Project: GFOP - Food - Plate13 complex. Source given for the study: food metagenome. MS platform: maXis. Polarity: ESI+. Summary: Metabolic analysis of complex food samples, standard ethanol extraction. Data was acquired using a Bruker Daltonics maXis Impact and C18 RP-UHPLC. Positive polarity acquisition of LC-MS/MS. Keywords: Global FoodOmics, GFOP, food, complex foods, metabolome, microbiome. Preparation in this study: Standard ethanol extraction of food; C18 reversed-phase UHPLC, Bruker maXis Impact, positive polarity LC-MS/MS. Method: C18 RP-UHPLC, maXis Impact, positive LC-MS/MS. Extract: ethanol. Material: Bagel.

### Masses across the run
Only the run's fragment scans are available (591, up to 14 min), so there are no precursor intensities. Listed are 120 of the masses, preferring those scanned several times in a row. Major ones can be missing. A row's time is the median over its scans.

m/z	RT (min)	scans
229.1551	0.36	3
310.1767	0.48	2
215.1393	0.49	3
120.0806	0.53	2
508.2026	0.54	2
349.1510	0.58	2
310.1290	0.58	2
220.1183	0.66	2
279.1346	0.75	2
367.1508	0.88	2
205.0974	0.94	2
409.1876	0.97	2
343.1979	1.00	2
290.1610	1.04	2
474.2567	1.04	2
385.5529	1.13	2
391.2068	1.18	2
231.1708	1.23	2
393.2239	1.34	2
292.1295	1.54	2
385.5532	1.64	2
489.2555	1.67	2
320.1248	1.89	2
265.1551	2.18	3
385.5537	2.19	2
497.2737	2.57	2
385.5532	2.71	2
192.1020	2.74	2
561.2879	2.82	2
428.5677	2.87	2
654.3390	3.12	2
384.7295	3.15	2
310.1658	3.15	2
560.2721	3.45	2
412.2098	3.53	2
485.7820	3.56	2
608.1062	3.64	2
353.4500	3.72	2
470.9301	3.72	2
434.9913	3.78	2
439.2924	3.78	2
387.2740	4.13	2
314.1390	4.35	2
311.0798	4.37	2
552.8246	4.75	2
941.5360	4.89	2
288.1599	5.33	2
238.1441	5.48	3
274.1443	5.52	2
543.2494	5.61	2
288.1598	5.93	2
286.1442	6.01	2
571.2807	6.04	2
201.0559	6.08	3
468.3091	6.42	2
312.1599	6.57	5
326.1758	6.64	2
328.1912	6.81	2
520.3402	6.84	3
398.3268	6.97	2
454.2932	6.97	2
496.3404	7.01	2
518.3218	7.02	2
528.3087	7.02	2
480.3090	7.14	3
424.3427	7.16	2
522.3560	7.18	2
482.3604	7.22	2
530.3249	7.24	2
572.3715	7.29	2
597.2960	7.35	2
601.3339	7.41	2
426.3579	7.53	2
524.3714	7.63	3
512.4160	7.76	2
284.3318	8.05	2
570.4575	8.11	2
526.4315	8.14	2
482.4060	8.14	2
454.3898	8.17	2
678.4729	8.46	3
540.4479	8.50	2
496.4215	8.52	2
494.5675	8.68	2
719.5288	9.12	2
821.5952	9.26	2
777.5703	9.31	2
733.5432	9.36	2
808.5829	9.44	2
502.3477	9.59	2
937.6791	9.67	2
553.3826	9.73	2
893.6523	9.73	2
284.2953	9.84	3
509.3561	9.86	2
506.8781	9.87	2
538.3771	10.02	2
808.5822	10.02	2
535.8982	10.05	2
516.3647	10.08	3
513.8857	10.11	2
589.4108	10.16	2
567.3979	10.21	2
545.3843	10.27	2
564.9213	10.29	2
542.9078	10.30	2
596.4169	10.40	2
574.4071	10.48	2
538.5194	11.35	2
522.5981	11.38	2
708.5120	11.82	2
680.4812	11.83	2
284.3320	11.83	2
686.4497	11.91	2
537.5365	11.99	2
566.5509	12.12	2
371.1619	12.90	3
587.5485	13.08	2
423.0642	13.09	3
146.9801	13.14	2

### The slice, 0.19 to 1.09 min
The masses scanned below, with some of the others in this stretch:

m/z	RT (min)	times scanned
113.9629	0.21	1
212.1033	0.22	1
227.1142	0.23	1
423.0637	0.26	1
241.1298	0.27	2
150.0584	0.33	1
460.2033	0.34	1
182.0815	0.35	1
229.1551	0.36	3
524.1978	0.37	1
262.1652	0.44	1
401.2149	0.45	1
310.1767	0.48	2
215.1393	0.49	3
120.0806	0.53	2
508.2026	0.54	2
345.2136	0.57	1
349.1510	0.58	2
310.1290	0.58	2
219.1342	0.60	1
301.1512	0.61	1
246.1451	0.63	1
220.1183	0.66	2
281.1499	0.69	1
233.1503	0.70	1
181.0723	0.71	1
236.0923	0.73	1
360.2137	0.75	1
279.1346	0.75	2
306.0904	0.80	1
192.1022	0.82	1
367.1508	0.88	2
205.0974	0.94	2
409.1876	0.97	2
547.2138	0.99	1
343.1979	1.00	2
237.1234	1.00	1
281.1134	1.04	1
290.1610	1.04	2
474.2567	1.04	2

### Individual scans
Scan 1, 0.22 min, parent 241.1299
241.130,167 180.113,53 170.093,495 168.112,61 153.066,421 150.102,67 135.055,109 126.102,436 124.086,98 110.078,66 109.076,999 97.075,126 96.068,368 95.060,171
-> [M+H]+ of Anserine (C10H16N4O3); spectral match. N(=C(O)CCN)C(Cc1cncn1C)C(=O)O. (Organic acids and derivatives > Peptidomimetics).
Annotated peaks:
- 95.060 C5H7N2+ loss of C5H10N2O3
- 97.075 C5H9N2+ loss of C5H8N2O3
- 109.076 C6H9N2+ loss of C4H8N2O3
- 124.086 C6H10N3+ loss of C4H7NO3
- 126.102 C6H12N3+ loss of C4H5NO3
- 135.055 C7H7N2O+ loss of C3H10N2O2
- 150.102 C8H12N3+ loss of C2H5NO3
- 153.066 C7H9N2O2+ loss of C3H8N2O
- 168.112 C8H14N3O+ loss of C2H3NO2
- 170.093 C7H12N3O2+ loss of C3H5NO
- 180.113 C9H14N3O+ loss of CH3NO2
- 241.130 precursor

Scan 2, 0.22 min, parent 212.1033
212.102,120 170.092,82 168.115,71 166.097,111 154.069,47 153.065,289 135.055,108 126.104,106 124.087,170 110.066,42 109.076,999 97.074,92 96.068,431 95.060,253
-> [M+H]+ of C9H13N3O3, probably N-Acetyl-3-methylhistidine, CC(=O)NC(Cc1cncn1C)C(=O)O. (p = 0.78). Likely class: Carboxylic acids and derivatives.
Structure candidates for C9H13N3O3 [M+H]+, most likely first:
- N-Acetyl-3-methylhistidine, CC(=O)NC(Cc1cncn1C)C(=O)O, p=0.78
- N-Acetyl-1-methyl-histidine, CC(=O)NC(Cc1cn(C)cn1)C(=O)O, p=0.03
- other, p=0.19
Annotated peaks:
- 95.060 C5H7N2+ loss of C4H7NO3
- 109.076 C6H9N2+ loss of C3H5NO3
- 124.087 C6H10N3+ loss of C3H4O3
- 135.055 C7H7N2O+ loss of C2H7NO2
- 153.065 C7H9N2O2+ loss of C2H5NO
- 166.097 C8H12N3O+ loss of CH2O2
- 170.092 C7H12N3O2+ loss of C2H2O
- 212.102 precursor

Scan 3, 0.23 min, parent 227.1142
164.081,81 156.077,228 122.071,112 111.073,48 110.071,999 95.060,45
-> Carnosine, C9H14N4O3, [M+H]+, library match (level 2). SMILES NCCC(O)=NC(Cc1cnc[nH]1)C(=O)O. (Peptidomimetics).
Annotated peaks:
- 95.060 C5H7N2+ loss of C4H8N2O3
- 110.071 C5H8N3+ histidine immonium
- 122.071 C6H8N3+ loss of C3H7NO3
- 156.077 C6H10N3O2+ loss of C3H5NO
- 164.081 C8H10N3O+ loss of CH5NO2

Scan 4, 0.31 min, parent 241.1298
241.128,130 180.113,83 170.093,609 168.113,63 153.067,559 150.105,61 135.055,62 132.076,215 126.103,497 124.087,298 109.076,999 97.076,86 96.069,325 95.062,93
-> Neutral formula C10H16N4O3 ([M+H]+); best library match Anserine, SMILES c1ncc(CC(N=C(O)CCN)C(=O)O)n1C. Belongs to Peptidomimetics.
Annotated peaks:
- 97.076 C5H9N2+ loss of C5H8N2O3
- 109.076 C6H9N2+ loss of C4H8N2O3
- 124.087 C6H10N3+ loss of C4H7NO3
- 126.103 C6H12N3+ loss of C4H5NO3
- 135.055 C7H7N2O+ loss of C3H10N2O2
- 153.067 C7H9N2O2+ loss of C3H8N2O
- 168.113 C8H14N3O+ loss of C2H3NO2
- 170.093 C7H12N3O2+ loss of C3H5NO
- 180.113 C9H14N3O+ loss of CH3NO2
- 241.128 precursor

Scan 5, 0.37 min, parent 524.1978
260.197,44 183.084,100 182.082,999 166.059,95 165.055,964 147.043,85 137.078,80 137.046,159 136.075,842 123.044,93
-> Fragments with one fitting formula: 137.046 C5H5N4O+, 136.075 C8H10NO+, 123.044 C7H7O2+.

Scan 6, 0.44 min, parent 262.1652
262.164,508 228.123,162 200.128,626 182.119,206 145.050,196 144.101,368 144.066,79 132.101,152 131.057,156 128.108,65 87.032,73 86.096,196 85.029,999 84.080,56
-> Fragments are those of a acylcarnitine. Mass fits CAR 5:0;O, C12H23NO5, as [M+H]+.
Annotated peaks:
- 85.029 C4H5O2+ loss of C8H19NO3
- 86.096 C5H12N+ loss of C7H12O5
- 132.101 C6H14NO2+ loss of C6H10O3
- 144.066 C6H10NO3+ loss of C6H14O2
- 144.101 C7H14NO2+ loss of C5H10O3
- 145.050 C6H9O4+ loss of C6H15NO
- 200.128 C10H18NO3+ loss of C2H6O2
- 228.123 C11H18NO4+
- 262.164 precursor

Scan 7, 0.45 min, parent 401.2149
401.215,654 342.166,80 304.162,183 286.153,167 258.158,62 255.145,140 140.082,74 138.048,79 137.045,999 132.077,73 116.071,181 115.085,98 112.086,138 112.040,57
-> Ion C16H29N6O6+, likely [M+H]+ of C16H28N6O6; structure open. (p = 0.98).
Annotated peaks:
- 112.040 C5H6NO2+
- 112.086 C5H10N3+
- 116.071 C5H10NO2+
- 132.077 C4H10N3O2+
- 140.082 C6H10N3O+
- 255.145 C11H19N4O3+ loss of C5H10N2O3
- 286.153 C14H18N6O+•
- 342.166 C15H24N3O6+ loss of CH5N3
- 401.215 precursor

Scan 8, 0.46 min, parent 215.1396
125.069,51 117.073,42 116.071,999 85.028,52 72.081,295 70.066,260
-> C10H18N2O3, seen as [M+H]+. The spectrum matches Valylproline, CC(C)C(N)C(=O)N1CCCC1C(=O)O (MSI level 2). Class: Organic acids and derivatives / Carboxylic acids and derivatives.
Annotated peaks:
- 70.066 C4H8N+ pyrrolinium (proline/pyrrolidine immonium)
- 72.081 C4H10N+ valine immonium
- 116.071 C5H10NO2+ loss of C5H9NO

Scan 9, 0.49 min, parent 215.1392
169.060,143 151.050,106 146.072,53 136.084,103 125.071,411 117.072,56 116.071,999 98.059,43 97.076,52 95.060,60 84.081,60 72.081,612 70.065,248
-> Ion C10H19N2O3+, likely [M+H]+ of C10H18N2O3; structure open. (p = 0.96). Likely class: Carboxylic acids and derivatives.
Annotated peaks:
- 70.065 C4H8N+ loss of C6H11NO3
- 72.081 C4H10N+ loss of C6H9NO3
- 84.081 C5H10N+ loss of C5H9NO3
- 95.060 C5H7N2+ loss of C5H12O3
- 97.076 C5H9N2+ loss of C5H10O3
- 98.059 C5H8NO+ loss of C5H11NO2
- 116.071 C5H10NO2+ loss of C5H9NO
- 125.071 C6H9N2O+ loss of C4H10O2

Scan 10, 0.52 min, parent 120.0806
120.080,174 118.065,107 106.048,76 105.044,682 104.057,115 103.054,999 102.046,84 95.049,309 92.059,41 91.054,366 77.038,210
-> The ion is C8H10N+. May be an in-source fragment. (p = 1.00).
Annotated peaks:
- 77.038 C6H5+ loss of C2H5N
- 91.054 C7H7+ loss of CH3N
- 103.054 C8H7+ loss of NH3
- 120.080 precursor

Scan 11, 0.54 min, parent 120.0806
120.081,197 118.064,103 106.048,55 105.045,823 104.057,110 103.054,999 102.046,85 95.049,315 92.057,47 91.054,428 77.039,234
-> The ion is C8H10N+. May be an in-source fragment. (p = 1.00).
Annotated peaks:
- 77.039 C6H5+ loss of C2H5N
- 91.054 C7H7+ loss of CH3N
- 103.054 C8H7+ loss of NH3
- 120.081 precursor

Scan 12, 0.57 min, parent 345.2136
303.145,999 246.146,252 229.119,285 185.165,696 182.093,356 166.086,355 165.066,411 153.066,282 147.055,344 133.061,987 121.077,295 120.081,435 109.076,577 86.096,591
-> Ion C15H29N4O5+, likely [M+H]+ of C15H28N4O5; structure open. (p = 0.90). Likely class: Polypeptides. A better scan would help confirm this.
Structure candidates for C15H28N4O5 [M+H]+, most likely first:
- Val-Leu-Asn, CC(C)CC(NC(=O)C(N)C(C)C)C(=O)NC(CC(N)=O)C(=O)O, p=0.17
- Val-Ile-Asn, CCC(C)C(NC(=O)C(N)C(C)C)C(=O)NC(CC(N)=O)C(=O)O, p=0.07
- other, p=0.76
Annotated peaks:
- 86.096 C5H12N+
- 109.076 C6H9N2+
- 120.081 C8H10N+
- 121.077 C7H9N2+
- 133.061 C4H9N2O3+
- 147.055 C8H7N2O+
- 153.066 C7H9N2O2+ loss of C8H20N2O3
- 165.066 C8H9N2O2+
- 166.086 C9H12NO2+ loss of C6H17N3O3
- 182.093 C8H12N3O2+ loss of C7H17NO3
- 185.165 C10H21N2O+ loss of C5H8N2O4
- 229.119 C10H17N2O4+ loss of C5H12N2O

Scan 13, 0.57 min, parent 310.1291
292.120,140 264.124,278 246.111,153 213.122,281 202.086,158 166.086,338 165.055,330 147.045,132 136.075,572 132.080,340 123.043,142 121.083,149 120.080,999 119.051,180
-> The ion is C15H20NO6+. (p = 0.99). Likely class: Carboxylic acids and derivatives.
Structure candidates for C15H21NO7 [M+H-H2O]+, most likely first:
- O=CC(NC(Cc1ccccc1)C(=O)O)C(O)C(O)C(O)CO, p=0.27
- other, p=0.73
Annotated peaks:
- 120.080 C8H10N+ loss of C7H10O6
- 123.043 C7H7O2+ loss of C8H13NO4
- 132.080 C9H10N+ loss of C6H10O6
- 136.075 C8H10NO+ loss of C7H10O5
- 147.045 C9H7O2+ loss of C6H13NO4
- 165.055 C9H9O3+ loss of C6H11NO3
- 166.086 C9H12NO2+ loss of C6H8O4
- 202.086 C12H12NO2+ loss of C3H8O4
- 246.111 C14H16NO3+ loss of CH2O2 + H2O
- 264.124 C14H18NO4+ loss of CH2O2

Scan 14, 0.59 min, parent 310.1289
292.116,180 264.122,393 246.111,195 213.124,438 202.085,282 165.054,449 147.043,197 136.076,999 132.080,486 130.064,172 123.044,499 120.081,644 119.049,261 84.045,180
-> The ion is C15H20NO6+. (p = 0.99). Likely class: Carboxylic acids and derivatives.
Structure candidates for C15H21NO7 [M+H-H2O]+, most likely first:
- O=CC(NC(Cc1ccccc1)C(=O)O)C(O)C(O)C(O)CO, p=0.27
- other, p=0.73
Annotated peaks:
- 84.045 C4H6NO+
- 119.049 C8H7O+ loss of C7H13NO5
- 120.081 C8H10N+ loss of C7H10O6
- 123.044 C7H7O2+ loss of C8H13NO4
- 130.064 C9H8N+ loss of C6H12O6
- 132.080 C9H10N+ loss of C6H10O6
- 136.076 C8H10NO+ loss of C7H10O5
- 147.043 C9H7O2+ loss of C6H13NO4
- 165.054 C9H9O3+ loss of C6H11NO3
- 246.111 C14H16NO3+ loss of CH2O2 + H2O

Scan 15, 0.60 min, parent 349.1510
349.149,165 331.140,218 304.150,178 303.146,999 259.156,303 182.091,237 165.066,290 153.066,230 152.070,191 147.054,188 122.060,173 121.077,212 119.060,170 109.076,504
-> Ion C16H21N4O5+, likely [M+H]+ of C16H20N4O5; structure open. (p = 0.83).
Annotated peaks:
- 109.076 C6H9N2+
- 119.060 C7H7N2+
- 121.077 C7H9N2+
- 122.060 C7H8NO+
- 147.054 C8H7N2O+
- 152.070 C8H10NO2+ loss of C8H11N3O3
- 153.066 C7H9N2O2+ loss of C9H12N2O3
- 165.066 C8H9N2O2+ loss of C8H12N2O3
- 182.091 C8H12N3O2+ loss of C8H9NO3
- 259.156 C14H19N4O+ loss of C2H2O4
- 303.146 C15H19N4O3+ loss of CH2O2
- 331.140 C16H19N4O4+ loss of H2O
- 349.149 precursor

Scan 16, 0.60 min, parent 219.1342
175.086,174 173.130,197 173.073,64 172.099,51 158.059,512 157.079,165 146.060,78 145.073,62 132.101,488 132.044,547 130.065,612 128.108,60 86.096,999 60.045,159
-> [M+H]+ of C9H18N2O4; a weak lead is Serylleucine, CC(C)CC(NC(=O)C(N)CO)C(=O)O or something close to it. (p = 0.57). Likely class: Carboxylic acids and derivatives.
Structure candidates for C9H18N2O4 [M+H]+, most likely first:
- Serylleucine, CC(C)CC(NC(=O)C(N)CO)C(=O)O, p=0.16
- Ser-Ile, CCC(C)C(NC(=O)C(N)CO)C(=O)O, p=0.04
- other, p=0.80
Annotated peaks:
- 60.045 C2H6NO+ loss of C7H13NO3
- 86.096 C5H12N+ loss of C4H7NO4
- 128.108 C7H14NO+ loss of C2H5NO3
- 130.065 C9H8N+
- 132.101 C6H14NO2+ loss of C3H5NO2

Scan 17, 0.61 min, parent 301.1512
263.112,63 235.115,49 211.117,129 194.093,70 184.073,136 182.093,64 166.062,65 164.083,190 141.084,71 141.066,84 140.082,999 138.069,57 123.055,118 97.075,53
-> Ion formula probably C12H21N4O5+. (p = 0.54).
Annotated peaks:
- 123.055 C6H7N2O+ loss of C6H14N2O4
- 140.082 C6H10N3O+ loss of C6H11NO4
- 141.066 C6H9N2O2+ loss of C6H12N2O3
- 164.083 C10H12O2+•
- 166.062 C7H8N3O2+ loss of C5H13NO3

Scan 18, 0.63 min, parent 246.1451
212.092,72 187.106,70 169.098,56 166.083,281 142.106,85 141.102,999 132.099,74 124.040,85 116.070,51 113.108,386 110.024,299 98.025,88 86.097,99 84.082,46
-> [M+H]+ of C10H19N3O4; a weak lead is Asn-Leu, CC(C)CC(NC(=O)C(N)CC(N)=O)C(=O)O or something close to it. (p = 0.65). Likely class: Carboxylic acids and derivatives.
Annotated peaks:
- 84.082 C5H10N+ loss of C5H10N2O4
- 86.097 C5H12N+ loss of C5H8N2O4
- 110.024 C5H4NO2+
- 113.108 C6H13N2+ loss of C4H7NO4
- 116.070 C5H10NO2+ loss of C5H10N2O2
- 124.040 C6H6NO2+
- 141.102 C7H13N2O+ loss of C3H7NO3
- 166.083 C4H12N3O4+ loss of C6H8

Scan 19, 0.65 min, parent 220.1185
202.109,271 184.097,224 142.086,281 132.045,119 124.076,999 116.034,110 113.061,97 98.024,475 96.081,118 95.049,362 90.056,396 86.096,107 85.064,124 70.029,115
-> Best structure, with high confidence: pantothenic acid, CC(C)(CO)C(O)C(=O)NCCC(=O)O (C9H17NO5, [M+H]+). (p = 0.93). Likely class: Organooxygen compounds.
Structure candidates for C9H17NO5 [M+H]+, most likely first:
- pantothenic acid, CC(C)(CO)C(O)C(=O)NCCC(=O)O, p=0.93
- other, p=0.07
Annotated peaks:
- 70.029 C3H4NO+ loss of C6H14O4
- 85.064 C5H9O+ loss of C4H9NO4
- 86.096 C5H12N+ loss of C4H6O5
- 90.056 C3H8NO2+ loss of C6H10O3
- 95.049 C6H7O+
- 96.081 C6H10N+ loss of C3H8O5
- 98.024 C4H4NO2+
- 116.034 C4H6NO3+ loss of C5H12O2
- 124.076 C7H10NO+
- 132.045 C8H6NO+
- 142.086 C7H12NO2+ loss of C2H6O3
- 184.097 C9H14NO3+ loss of 2 H2O

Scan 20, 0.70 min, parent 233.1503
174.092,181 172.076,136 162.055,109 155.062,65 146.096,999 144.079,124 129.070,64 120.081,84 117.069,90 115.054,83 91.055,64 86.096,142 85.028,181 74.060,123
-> Ion C10H21N2O4+, likely [M+H]+ of C10H20N2O4; structure open.

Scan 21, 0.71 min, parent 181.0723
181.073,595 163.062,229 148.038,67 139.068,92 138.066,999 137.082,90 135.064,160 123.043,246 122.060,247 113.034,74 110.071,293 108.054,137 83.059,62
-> C7H8N4O2, seen as [M+H]+. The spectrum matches Theobromine, Cn1cnc2c1c(=O)[nH]c(=O)n2C (MSI level 2). Belongs to Imidazopyrimidines.
Annotated peaks:
- 83.059 C4H7N2+ loss of C3H2N2O2
- 110.071 C5H8N3+ loss of C2HNO2
- 113.034 C4H5N2O2+ loss of C3H4N2
- 123.043 C5H5N3O+•
- 137.082 C6H9N4+ loss of CO2
- 138.066 C6H8N3O+ loss of HNCO
- 163.062 C7H7N4O+ loss of H2O
- 181.073 precursor

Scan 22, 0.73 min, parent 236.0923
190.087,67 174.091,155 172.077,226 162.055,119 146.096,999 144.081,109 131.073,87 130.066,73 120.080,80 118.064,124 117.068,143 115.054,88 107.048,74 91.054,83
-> Ion C12H14NO4+, likely [M+H]+ of C12H13NO4; structure open. (p = 0.91).
Annotated peaks:
- 91.054 C7H7+ loss of C5H7NO4
- 115.054 C9H7+ loss of C3H7NO4
- 118.064 C8H8N+ loss of C4H6O4
- 120.080 C8H10N+ loss of C4H4O4
- 130.066 C9H8N+ loss of C3H6O4
- 144.081 C10H10N+ loss of C2H4O4
- 146.096 C10H12N+ loss of C2H2O4
- 162.055 C9H8NO2+ loss of C3H6O2
- 174.091 C11H12NO+ loss of CH2O3

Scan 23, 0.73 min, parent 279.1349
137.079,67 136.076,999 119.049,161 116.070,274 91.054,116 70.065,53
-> C14H18N2O4, seen as [M+H]+. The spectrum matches tyrosyl-proline, NC(Cc1ccc(O)cc1)C(=O)N1CCCC1C(=O)O (MSI level 2). Compound class: Carboxylic acids and derivatives.
Annotated peaks:
- 70.065 C4H8N+ pyrrolinium (proline/pyrrolidine immonium)
- 91.054 C7H7+ benzyl/tropylium
- 116.070 C5H10NO2+ loss of C9H9NO2
- 119.049 C8H7O+ loss of C6H12N2O3
- 136.076 C8H10NO+ tyrosine immonium

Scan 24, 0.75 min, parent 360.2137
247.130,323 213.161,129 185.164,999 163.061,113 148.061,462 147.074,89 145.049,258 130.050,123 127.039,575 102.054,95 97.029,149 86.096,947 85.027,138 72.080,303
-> Ion C16H30N3O6+, likely [M+H]+ of C16H29N3O6; structure open. (p = 0.98).
Structure candidates for C16H29N3O6 [M+H]+, most likely first:
- Leu-Val-Glu, CC(C)CC(N)C(=O)NC(C(=O)NC(CCC(=O)O)C(=O)O)C(C)C, p=0.07
- Ile-Val-Glu, CCC(C)C(N)C(=O)NC(C(=O)NC(CCC(=O)O)C(=O)O)C(C)C, p=0.04
- other, p=0.89
Annotated peaks:
- 72.080 C4H10N+
- 86.096 C5H12N+
- 97.029 C5H5O2+
- 127.039 C6H7O3+
- 130.050 C5H8NO3+
- 145.049 C6H9O4+
- 148.061 C5H10NO4+
- 163.061 C6H11O5+ loss of C10H19N3O
- 185.164 C10H21N2O+ loss of C6H9NO5

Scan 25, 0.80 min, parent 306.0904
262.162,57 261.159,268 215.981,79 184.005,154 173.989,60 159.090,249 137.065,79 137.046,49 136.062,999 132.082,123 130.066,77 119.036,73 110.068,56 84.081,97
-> Fragments with one fitting formula: 136.062 C5H6N5+, 84.081 C5H10N+.

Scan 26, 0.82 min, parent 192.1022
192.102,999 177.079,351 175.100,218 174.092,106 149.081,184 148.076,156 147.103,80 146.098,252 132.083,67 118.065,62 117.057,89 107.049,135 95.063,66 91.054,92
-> The ion is C11H14NO2+. (p = 0.98).
Annotated peaks:
- 91.054 C7H7+ loss of C4H7NO2
- 107.049 C7H7O+ loss of C4H7NO
- 117.057 C8H7N+•
- 118.065 C8H8N+ loss of C3H6O2
- 148.076 C9H10NO+ loss of C2H4O
- 174.092 C11H12NO+ loss of H2O
- 175.100 C11H13NO+•
- 177.079 C10H11NO2+•
- 192.102 precursor

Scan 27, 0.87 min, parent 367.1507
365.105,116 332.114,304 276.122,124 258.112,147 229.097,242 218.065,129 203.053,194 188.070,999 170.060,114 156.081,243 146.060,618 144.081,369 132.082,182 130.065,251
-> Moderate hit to 1-beta-D-Glucopyranosyl-L-tryptophan, NC(Cc1cn(C2OC(CO)C(O)C(O)C2O)c2ccccc12)C(=O)O; C17H22N2O7 as [M+H]+. The formula is firmer than the structure. Compound class: Nucleoside and nucleotide analogues.
Annotated peaks:
- 130.065 C9H8N+
- 132.082 C9H10N+
- 144.081 C10H10N+
- 146.060 C9H8NO+
- 156.081 C11H10N+
- 170.060 C11H8NO+ loss of C6H15NO6
- 188.070 C11H10NO2+ loss of C6H13NO5
- 229.097 C13H13N2O2+ loss of C4H10O5
- 258.112 C15H16NO3+ loss of C2H7NO4
- 276.122 C15H18NO4+ loss of C2H5NO3

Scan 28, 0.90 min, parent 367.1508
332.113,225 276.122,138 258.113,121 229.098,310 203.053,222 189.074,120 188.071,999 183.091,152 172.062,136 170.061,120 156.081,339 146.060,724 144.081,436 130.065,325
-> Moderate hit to 1-beta-D-Glucopyranosyl-L-tryptophan, NC(Cc1cn(C2OC(CO)C(O)C(O)C2O)c2ccccc12)C(=O)O; C17H22N2O7 as [M+H]+. The formula is firmer than the structure. (Nucleoside and nucleotide analogues).
Annotated peaks:
- 130.065 C9H8N+
- 144.081 C10H10N+
- 146.060 C9H8NO+
- 156.081 C11H10N+
- 170.061 C11H8NO+ loss of C6H15NO6
- 183.091 C12H11N2+ loss of C5H12O7
- 188.071 C11H10NO2+ loss of C6H13NO5
- 258.113 C15H16NO3+ loss of C2H7NO4
- 276.122 C15H18NO4+ loss of C2H5NO3
- 332.113 C17H18NO6+ loss of H2O + NH3

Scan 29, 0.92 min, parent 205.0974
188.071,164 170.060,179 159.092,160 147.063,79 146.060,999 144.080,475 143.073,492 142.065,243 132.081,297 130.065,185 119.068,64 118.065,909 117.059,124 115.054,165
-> Level 2: Tryptophan | C11H12N2O2 | [M+H]+ | NC(Cc1c[nH]c2ccccc12)C(=O)O. Belongs to Indoles and derivatives.
Annotated peaks:
- 115.054 C9H7+ loss of C2H6N2O2
- 118.065 C8H8N+ loss of C3H5NO2
- 130.065 C9H8N+ indolylmethyl (quinolinium)
- 132.081 C9H10N+ loss of C2H3NO2
- 142.065 C10H8N+ loss of CH5NO2
- 143.073 C10H9N+•
- 144.080 C10H10N+ loss of CH3NO2
- 146.060 C9H8NO+ loss of C2H5NO
- 159.092 C10H11N2+ tryptophan immonium
- 170.060 C11H8NO+ loss of H2O + NH3
- 188.071 C11H10NO2+ loss of NH3

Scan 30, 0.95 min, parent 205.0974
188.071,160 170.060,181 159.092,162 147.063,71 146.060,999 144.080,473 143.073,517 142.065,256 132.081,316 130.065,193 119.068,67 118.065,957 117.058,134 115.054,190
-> Neutral formula C11H12N2O2 ([M+H]+); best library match Tryptophan, SMILES NC(Cc1c[nH]c2ccccc12)C(=O)O. Belongs to Indoles and derivatives.
Annotated peaks:
- 115.054 C9H7+ loss of C2H6N2O2
- 118.065 C8H8N+ loss of C3H5NO2
- 130.065 C9H8N+ indolylmethyl (quinolinium)
- 132.081 C9H10N+ loss of C2H3NO2
- 142.065 C10H8N+ loss of CH5NO2
- 143.073 C10H9N+•
- 144.080 C10H10N+ loss of CH3NO2
- 146.060 C9H8NO+ loss of C2H5NO
- 159.092 C10H11N2+ tryptophan immonium
- 170.060 C11H8NO+ loss of H2O + NH3
- 188.071 C11H10NO2+ loss of NH3

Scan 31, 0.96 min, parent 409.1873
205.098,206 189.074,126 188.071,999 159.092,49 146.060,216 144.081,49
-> Elutes with scan 29, and the two masses fit one molecule, C11H12N2O2, as [M+H]+ there and [2M+H]+ here. That would make the ion C22H25N4O4+.
Annotated peaks:
- 144.081 C10H10N+
- 146.060 C9H8NO+
- 159.092 C10H11N2+
- 188.071 C11H10NO2+
- 205.098 C11H13N2O2+

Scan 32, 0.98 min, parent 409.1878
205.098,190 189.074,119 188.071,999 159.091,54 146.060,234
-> Appears at about the same time as scan 29, and together they fit one molecule, C11H12N2O2, as [M+H]+ there and [2M+H]+ here. That would make the ion C22H25N4O4+.
Annotated peaks:
- 146.060 C9H8NO+
- 159.091 C10H11N2+
- 188.071 C11H10NO2+
- 205.098 C11H13N2O2+

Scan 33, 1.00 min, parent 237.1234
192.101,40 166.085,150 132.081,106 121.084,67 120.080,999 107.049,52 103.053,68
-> Ion C12H17N2O3+, likely [M+H]+ of C12H16N2O3; structure open. (p = 0.95). Likely class: Carboxylic acids and derivatives.
Structure candidates for C12H16N2O3 [M+H]+, most likely first:
- 2-(ethylcarbamoylamino)-3-phenylpropanoic acid, CCNC(=O)NC(Cc1ccccc1)C(=O)O, p=0.14
- Ala-phe, CC(N)C(=O)NC(Cc1ccccc1)C(=O)O, p=0.11
- beta-Ala-Phe, NCCC(=O)NC(Cc1ccccc1)C(=O)O, p=0.05
- other, p=0.70
Annotated peaks:
- 103.053 C8H7+ loss of C4H10N2O3
- 107.049 C7H7O+ loss of C5H10N2O2
- 120.080 C8H10N+ loss of C4H7NO3
- 132.081 C9H10N+ loss of C3H7NO3
- 192.101 C11H14NO2+ loss of CH3NO

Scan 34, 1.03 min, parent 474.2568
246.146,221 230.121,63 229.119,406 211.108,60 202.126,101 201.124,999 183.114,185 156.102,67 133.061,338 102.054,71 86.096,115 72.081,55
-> Ion C20H36N5O8+, likely [M+H]+ of C20H35N5O8; structure open. (p = 0.97).
Structure candidates for C20H35N5O8 [M+H]+, most likely first:
- CC(C)CC(NC(=O)C(NC(=O)C(N)CCC(=O)O)C(C)C)C(=O)NC(CC(N)=O)C(=O)O (in silico), p=0.18
- CCC(C)C(NC(=O)C(NC(=O)C(N)CCC(=O)O)C(C)C)C(=O)NC(CC(N)=O)C(=O)O (in silico), p=0.04
- other, p=0.78
Annotated peaks:
- 72.081 C4H10N+
- 86.096 C5H12N+
- 102.054 C4H8NO2+
- 133.061 C4H9N2O3+
- 156.102 C8H14NO2+
- 201.124 C9H17N2O3+
- 211.108 C10H15N2O3+
- 229.119 C10H17N2O4+

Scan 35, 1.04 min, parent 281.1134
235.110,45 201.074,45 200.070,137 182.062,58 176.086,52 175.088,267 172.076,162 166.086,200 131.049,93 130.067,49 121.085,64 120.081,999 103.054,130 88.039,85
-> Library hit: Asp-Phe; C13H16N2O5; [M+H]+; NC(CC(=O)O)C(O)=NC(Cc1ccccc1)C(=O)O. Compound class: Organic acids and derivatives / Carboxylic acids and derivatives.
Annotated peaks:
- 88.039 C3H6NO2+ loss of C10H11NO3
- 103.054 C8H7+ loss of C5H10N2O5
- 120.081 C8H10N+ phenylalanine immonium
- 131.049 C9H7O+ loss of C4H10N2O4
- 166.086 C9H12NO2+ loss of C4H5NO3
- 172.076 C11H10NO+ loss of C2H7NO4
- 200.070 C12H10NO2+

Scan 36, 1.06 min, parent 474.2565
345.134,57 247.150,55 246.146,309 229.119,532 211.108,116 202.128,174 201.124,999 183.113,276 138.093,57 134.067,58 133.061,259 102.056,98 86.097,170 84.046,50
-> The ion is C20H36N5O8+. (p = 0.99).
Annotated peaks:
- 86.097 C5H12N+
- 133.061 C4H9N2O3+
- 183.113 C9H15N2O2+
- 201.124 C9H17N2O3+
- 211.108 C10H15N2O3+

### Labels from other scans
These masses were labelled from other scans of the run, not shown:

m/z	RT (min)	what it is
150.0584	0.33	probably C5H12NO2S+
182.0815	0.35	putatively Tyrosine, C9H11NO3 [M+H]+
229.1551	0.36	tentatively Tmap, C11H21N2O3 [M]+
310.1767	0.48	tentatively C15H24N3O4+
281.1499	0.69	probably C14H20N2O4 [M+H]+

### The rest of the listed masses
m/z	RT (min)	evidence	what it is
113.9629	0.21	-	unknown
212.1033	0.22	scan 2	likely N-Acetyl-3-methylhistidine, C9H13N3O3 [M+H]+
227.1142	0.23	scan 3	putatively Carnosine, C9H14N4O3 [M+H]+
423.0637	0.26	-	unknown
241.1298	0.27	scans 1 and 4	putatively Anserine, C10H16N4O3 [M+H]+
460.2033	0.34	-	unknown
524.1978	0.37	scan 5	unknown
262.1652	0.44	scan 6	CAR 5:0;O, C12H23NO5 [M+H]+
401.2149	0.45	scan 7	probably C16H28N6O6 [M+H]+
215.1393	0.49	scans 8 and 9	putatively Valylproline, C10H18N2O3 [M+H]+
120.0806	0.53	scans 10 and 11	C8H10N+
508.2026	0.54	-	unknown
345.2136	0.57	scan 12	probably C15H28N4O5 [M+H]+
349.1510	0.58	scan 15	probably C16H20N4O5 [M+H]+
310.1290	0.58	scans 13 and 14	C15H20NO6+
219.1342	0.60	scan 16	tentatively Serylleucine or an isomer, C9H18N2O4 [M+H]+
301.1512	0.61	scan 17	tentatively C12H21N4O5+
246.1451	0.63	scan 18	tentatively Asn-Leu or an isomer, C10H19N3O4 [M+H]+
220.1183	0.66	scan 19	pantothenic acid, C9H17NO5 [M+H]+
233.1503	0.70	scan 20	probably C10H20N2O4 [M+H]+
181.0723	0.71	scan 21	putatively Theobromine, C7H8N4O2 [M+H]+
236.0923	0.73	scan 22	probably C12H13NO4 [M+H]+
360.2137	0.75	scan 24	probably C16H29N3O6 [M+H]+
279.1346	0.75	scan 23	putatively tyrosyl-proline, C14H18N2O4 [M+H]+
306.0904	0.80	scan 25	unknown
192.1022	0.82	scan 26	C11H14NO2+
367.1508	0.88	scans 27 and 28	tentatively 1-beta-D-Glucopyranosyl-L-tryptophan or an isomer, C17H22N2O7 [M+H]+
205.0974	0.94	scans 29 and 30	putatively Tryptophan, C11H12N2O2 [M+H]+
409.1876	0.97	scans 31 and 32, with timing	probably [2M+H]+ of the molecule that gives 205.0974 (putatively Tryptophan)
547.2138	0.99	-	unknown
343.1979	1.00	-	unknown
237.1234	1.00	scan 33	probably C12H16N2O3 [M+H]+
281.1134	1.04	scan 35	putatively Asp-Phe, C13H16N2O5 [M+H]+
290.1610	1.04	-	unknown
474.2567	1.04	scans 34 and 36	probably C20H35N5O8 [M+H]+

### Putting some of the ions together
- At 0.94 min, 2 masses probably come from one molecule, putatively Tryptophan (C11H12N2O2): 205.0974 [M+H]+ and 409.1876 [2M+H]+.